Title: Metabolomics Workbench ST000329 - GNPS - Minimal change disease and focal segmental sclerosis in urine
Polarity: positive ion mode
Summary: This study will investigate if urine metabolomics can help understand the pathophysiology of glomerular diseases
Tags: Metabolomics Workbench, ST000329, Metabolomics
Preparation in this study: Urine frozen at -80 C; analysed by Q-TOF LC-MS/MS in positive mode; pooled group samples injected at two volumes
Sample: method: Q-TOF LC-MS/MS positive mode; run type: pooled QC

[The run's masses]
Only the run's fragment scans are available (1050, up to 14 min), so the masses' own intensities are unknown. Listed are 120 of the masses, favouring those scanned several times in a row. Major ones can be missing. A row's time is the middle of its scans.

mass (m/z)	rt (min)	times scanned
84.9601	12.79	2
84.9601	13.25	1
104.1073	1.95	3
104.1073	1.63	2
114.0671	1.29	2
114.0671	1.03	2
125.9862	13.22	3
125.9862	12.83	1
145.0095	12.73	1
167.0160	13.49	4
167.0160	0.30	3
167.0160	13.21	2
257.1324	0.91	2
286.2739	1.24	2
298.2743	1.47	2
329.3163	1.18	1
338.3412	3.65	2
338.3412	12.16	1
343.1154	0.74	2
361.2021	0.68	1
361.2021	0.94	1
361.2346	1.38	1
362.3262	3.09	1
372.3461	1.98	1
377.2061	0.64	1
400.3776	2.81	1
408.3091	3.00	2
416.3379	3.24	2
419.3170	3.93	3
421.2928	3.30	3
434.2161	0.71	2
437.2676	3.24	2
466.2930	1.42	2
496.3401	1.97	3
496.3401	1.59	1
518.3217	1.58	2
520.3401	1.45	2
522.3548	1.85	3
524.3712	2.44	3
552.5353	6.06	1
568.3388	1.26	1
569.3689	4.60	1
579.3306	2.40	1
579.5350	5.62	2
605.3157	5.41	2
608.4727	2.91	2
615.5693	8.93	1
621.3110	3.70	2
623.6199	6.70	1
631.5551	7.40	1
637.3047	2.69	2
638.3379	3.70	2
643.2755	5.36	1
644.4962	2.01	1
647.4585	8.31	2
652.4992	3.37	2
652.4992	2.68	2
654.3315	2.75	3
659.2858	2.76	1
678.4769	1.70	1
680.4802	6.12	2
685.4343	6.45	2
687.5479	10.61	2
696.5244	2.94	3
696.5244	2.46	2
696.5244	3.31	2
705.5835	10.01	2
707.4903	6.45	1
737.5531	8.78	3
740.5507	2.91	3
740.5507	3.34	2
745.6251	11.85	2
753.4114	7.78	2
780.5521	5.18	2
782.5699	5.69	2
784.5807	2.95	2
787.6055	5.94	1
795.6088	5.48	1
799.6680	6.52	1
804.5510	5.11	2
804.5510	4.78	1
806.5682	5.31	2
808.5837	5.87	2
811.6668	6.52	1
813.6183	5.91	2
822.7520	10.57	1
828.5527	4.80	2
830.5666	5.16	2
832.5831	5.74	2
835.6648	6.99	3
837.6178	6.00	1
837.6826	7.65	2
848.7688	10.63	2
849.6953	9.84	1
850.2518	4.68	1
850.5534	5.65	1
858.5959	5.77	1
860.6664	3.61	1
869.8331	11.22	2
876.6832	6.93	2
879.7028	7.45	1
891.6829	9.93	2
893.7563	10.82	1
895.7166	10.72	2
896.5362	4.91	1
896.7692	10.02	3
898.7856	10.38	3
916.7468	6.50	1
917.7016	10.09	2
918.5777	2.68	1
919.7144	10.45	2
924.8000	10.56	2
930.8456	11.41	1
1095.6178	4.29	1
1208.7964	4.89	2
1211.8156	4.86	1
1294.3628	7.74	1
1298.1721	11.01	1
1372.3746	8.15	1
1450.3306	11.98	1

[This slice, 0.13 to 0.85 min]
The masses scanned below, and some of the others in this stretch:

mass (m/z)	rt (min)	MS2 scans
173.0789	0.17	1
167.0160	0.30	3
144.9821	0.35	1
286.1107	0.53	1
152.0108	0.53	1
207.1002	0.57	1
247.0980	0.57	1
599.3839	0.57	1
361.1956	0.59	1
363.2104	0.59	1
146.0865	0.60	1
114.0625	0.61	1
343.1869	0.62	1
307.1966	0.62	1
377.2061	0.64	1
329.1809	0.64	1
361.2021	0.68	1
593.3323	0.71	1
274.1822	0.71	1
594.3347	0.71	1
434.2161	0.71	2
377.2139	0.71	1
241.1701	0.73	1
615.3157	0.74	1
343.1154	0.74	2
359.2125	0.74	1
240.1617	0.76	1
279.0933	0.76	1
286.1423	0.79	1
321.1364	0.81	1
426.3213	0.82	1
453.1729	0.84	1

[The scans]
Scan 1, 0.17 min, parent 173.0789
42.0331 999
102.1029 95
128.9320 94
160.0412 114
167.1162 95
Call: No annotation.

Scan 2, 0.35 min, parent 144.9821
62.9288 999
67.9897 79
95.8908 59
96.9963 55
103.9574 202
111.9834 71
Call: Reads as inorganic or metal-containing ion. This scan alone may not settle the call. Estimated probability 0.54.

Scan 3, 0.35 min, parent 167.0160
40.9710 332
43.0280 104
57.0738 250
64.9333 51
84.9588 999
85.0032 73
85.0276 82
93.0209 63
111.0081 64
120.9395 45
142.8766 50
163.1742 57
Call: Reads as inorganic or metal-containing ion. This scan alone may not settle the call. Estimated probability 0.75.

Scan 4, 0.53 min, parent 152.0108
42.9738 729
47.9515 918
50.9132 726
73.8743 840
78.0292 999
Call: Ion formula probably C3H7NO4P+. Much of the strong signal is not assigned to this ion.

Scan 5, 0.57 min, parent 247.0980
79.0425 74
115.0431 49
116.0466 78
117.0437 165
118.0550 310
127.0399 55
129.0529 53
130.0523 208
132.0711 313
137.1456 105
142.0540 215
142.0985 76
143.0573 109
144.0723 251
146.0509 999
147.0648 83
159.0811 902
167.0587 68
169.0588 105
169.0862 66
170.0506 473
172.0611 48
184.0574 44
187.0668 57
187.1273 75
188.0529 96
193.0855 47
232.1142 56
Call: Precursor loses C5H7NO3 to 118.0550.

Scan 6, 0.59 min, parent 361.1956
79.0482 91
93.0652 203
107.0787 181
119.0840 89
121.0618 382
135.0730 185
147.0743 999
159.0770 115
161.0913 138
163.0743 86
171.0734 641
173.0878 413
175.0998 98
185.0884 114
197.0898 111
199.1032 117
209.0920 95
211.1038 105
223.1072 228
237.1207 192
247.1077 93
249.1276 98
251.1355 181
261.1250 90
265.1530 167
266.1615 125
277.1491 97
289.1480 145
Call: No annotation.

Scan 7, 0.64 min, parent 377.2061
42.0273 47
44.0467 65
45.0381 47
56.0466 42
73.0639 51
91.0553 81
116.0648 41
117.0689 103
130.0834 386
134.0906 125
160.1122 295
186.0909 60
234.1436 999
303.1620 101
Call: No annotation.

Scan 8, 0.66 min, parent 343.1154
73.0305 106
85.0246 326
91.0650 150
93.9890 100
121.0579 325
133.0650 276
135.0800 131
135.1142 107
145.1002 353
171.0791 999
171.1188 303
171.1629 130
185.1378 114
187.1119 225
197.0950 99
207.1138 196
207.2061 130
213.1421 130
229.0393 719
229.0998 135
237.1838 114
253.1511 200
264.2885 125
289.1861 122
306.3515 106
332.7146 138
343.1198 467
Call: Ion formula probably C17H20NaO6+.

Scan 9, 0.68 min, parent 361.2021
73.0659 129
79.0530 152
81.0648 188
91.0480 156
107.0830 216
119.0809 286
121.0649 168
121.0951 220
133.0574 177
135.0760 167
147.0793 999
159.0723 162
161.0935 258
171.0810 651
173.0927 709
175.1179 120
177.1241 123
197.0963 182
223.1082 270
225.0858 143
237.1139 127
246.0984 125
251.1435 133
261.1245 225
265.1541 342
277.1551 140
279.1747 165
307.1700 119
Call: Ion C21H29O5+, likely [M+H]+ of C21H28O5; structure open. Much of the strong signal is not assigned to this ion.

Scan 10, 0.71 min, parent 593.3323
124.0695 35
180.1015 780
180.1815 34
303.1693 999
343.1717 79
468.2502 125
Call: Tentatively Urobilinogen, CCC1=C(C)C(Cc2[nH]c(Cc3[nH]c(CC4NC(=O)C(C)=C4CC)c(C)c3CCC(=O)O)c(CCC(=O)O)c2C)NC1=O (C33H44N4O6, [M+H]+). Estimated probability 0.70. Class: Tetrapyrroles and derivatives.
Structure candidates for C33H44N4O6 [M+H]+, most likely first:
- Urobilinogen, CCC1=C(C)C(Cc2[nH]c(Cc3[nH]c(CC4NC(=O)C(C)=C4CC)c(C)c3CCC(=O)O)c(CCC(=O)O)c2C)NC1=O (70%)
- CCC1=C(C)C(Cc2[nH]c(Cc3[nH]c(CC4NC(=O)C(CC)=C4C)c(C)c3CCC(=O)O)c(CCC(=O)O)c2C)NC1=O (6%)
- none of these (24%)
Peak assignments:
- 180.1015: C10H14NO2+
- 303.1693: C17H23N2O3+
- 468.2502: C31H34NO3+

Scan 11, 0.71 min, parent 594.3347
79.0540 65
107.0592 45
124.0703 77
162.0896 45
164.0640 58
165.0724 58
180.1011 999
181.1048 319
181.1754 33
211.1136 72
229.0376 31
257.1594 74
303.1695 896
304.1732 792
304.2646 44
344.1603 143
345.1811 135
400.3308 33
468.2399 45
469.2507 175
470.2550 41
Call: Tentatively Urobilinogen, CCC1=C(C)C(Cc2[nH]c(Cc3[nH]c(CC4NC(=O)C(C)=C4CC)c(C)c3CCC(=O)O)c(CCC(=O)O)c2C)NC1=O (C33H44N4O6, [M+H]+). What was isolated is the M+1 isotope of that ion. Estimated probability 0.52.

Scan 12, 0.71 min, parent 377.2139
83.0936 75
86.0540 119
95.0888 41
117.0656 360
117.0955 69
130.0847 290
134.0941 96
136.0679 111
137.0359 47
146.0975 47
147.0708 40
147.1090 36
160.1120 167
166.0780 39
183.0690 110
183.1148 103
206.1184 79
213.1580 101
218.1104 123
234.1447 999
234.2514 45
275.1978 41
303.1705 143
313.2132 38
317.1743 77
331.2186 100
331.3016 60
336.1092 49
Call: No confident match or formula.

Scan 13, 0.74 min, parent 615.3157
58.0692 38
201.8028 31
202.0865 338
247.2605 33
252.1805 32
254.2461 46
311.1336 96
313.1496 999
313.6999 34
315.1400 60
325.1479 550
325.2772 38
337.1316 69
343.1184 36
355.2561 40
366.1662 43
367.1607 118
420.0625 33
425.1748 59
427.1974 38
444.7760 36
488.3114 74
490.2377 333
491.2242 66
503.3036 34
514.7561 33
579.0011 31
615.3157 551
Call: Comes out with scan 10, and together they fit one molecule, C33H44N4O6, as [M+H]+ there and [M+Na]+ here. That would make the ion C33H44N4NaO6+.
Structure candidates for C33H44N4O6 [M+Na]+, most likely first:
- Urobilinogen, CCC1=C(C)C(Cc2[nH]c(Cc3[nH]c(CC4NC(=O)C(C)=C4CC)c(C)c3CCC(=O)O)c(CCC(=O)O)c2C)NC1=O (46%)
- none of these (54%)
Peak assignments:
- 202.0865: C12H12NO2+
- 254.2461: C16H32NO+
- 315.1400: C14H20N4NaO3+
- 491.2242: C25H32N4NaO5+ (C8H12O lost)
- 615.3157: precursor

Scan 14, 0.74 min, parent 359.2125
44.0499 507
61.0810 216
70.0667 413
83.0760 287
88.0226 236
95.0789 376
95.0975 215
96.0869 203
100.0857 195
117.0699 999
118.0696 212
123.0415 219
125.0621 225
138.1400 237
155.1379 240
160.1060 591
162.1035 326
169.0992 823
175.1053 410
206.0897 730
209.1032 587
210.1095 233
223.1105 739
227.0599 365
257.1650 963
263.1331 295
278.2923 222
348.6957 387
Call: No confident match or formula.

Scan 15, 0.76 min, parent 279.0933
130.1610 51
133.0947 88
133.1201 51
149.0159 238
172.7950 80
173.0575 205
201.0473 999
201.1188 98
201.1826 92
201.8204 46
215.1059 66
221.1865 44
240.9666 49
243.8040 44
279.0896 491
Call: Ion formula probably C18H16OP+.

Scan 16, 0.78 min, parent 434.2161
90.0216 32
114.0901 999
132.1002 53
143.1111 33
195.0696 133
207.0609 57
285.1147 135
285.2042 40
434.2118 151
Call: [M+H]+ of C23H31NO7; probably mycophenolate mofetil, COc1c(C)c2c(c(O)c1CC=C(C)CCC(=O)OCCN1CCOCC1)C(=O)OC2 or a near isomer. This scan alone may not settle the call. Estimated probability 0.71.
Structure candidates for C23H31NO7 [M+H]+, most likely first:
- mycophenolate mofetil, COc1c(C)c2c(c(O)c1CC=C(C)CCC(=O)OCCN1CCOCC1)C(=O)OC2 (41%)
- COc1c(C)c2c(c(O)c1CC=C(C)CCC(=O)OC(C)N1CCOCC1)C(=O)OC2 (5%)
- COc1c(C)c2c(c(OCCN3CCOCC3)c1CC=C(C)CCC(=O)O)C(=O)OC2 (5%)
- COc1c(O)c2c(c(C)c1CC=C(C)CCC(=O)OCCN1CCOCC1)COC2=O (4%)
- COc1c(C)c2c(c(O)c1CC=C(C)CCC(=O)OCCN1CCOCC1)C(=O)CO2 (3%)
- none of these (42%)
Peak assignments:
- 114.0901: C6H12NO+
- 285.1147: C20H15NO+•
- 434.2118: precursor

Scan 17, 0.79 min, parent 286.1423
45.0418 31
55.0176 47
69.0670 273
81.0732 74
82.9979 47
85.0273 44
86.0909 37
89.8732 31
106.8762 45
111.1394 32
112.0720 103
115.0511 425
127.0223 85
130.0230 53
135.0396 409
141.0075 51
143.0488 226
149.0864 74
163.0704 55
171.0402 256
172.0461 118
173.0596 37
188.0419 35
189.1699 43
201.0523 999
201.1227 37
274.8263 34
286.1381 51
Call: Ion formula probably C17H20NO3+. This scan alone may not settle the call. Much of the strong signal is not assigned to this ion.

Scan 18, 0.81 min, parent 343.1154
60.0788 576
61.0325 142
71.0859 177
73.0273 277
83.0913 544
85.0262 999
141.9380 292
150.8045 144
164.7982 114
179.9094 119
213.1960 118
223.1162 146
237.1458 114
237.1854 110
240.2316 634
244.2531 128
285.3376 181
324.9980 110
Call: Ion formula probably C17H20NaO6+. This scan alone may not settle the call. Much of the strong signal is not assigned to this ion.

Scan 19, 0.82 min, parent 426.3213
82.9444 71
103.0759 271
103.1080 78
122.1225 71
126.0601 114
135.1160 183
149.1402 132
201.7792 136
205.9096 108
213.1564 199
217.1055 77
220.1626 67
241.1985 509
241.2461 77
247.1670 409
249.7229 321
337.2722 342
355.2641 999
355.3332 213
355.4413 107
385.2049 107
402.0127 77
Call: Ion formula probably C24H44NO5+. Much of the strong signal is not assigned to this ion.

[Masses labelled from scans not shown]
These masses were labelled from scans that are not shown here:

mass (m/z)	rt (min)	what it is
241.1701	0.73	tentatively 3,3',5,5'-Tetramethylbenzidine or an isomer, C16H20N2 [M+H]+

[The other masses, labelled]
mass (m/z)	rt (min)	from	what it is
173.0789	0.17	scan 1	not assigned
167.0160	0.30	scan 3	probably an inorganic or metal-containing ion
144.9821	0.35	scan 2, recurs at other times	probably an inorganic or metal-containing ion (perhaps background, or a peak's tail)
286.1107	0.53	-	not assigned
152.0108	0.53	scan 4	tentatively C3H7NO4P+ (the spectrum may be mixed)
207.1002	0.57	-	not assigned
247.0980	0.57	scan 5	not assigned
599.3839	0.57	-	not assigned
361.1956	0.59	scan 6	not assigned
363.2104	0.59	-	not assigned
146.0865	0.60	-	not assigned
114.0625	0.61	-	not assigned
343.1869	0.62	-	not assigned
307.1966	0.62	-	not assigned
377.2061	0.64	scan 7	not assigned
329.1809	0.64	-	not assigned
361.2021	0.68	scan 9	probably C21H28O5 [M+H]+ (the spectrum may be mixed)
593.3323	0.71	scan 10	tentatively Urobilinogen, C33H44N4O6 [M+H]+
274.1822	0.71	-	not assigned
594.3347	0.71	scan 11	perhaps an isotope peak of C33H45N4O6+
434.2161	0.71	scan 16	likely mycophenolate mofetil or an isomer, C23H31NO7 [M+H]+
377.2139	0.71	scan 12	not assigned
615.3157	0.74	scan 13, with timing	probably [M+Na]+ of the molecule that gives 593.3323 (tentatively Urobilinogen)
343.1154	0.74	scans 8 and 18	tentatively C17H20NaO6+
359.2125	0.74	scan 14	not assigned
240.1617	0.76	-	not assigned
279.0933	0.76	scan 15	tentatively C18H16OP+
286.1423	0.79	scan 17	tentatively C17H20NO3+ (the spectrum may be mixed)
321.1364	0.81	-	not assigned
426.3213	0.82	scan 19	tentatively C24H44NO5+ (the spectrum may be mixed)
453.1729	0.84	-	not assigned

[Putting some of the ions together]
- At 0.71 min, 2 masses probably come from one molecule, tentatively Urobilinogen (C33H44N4O6): 593.3323 [M+H]+ and 615.3157 [M+Na]+.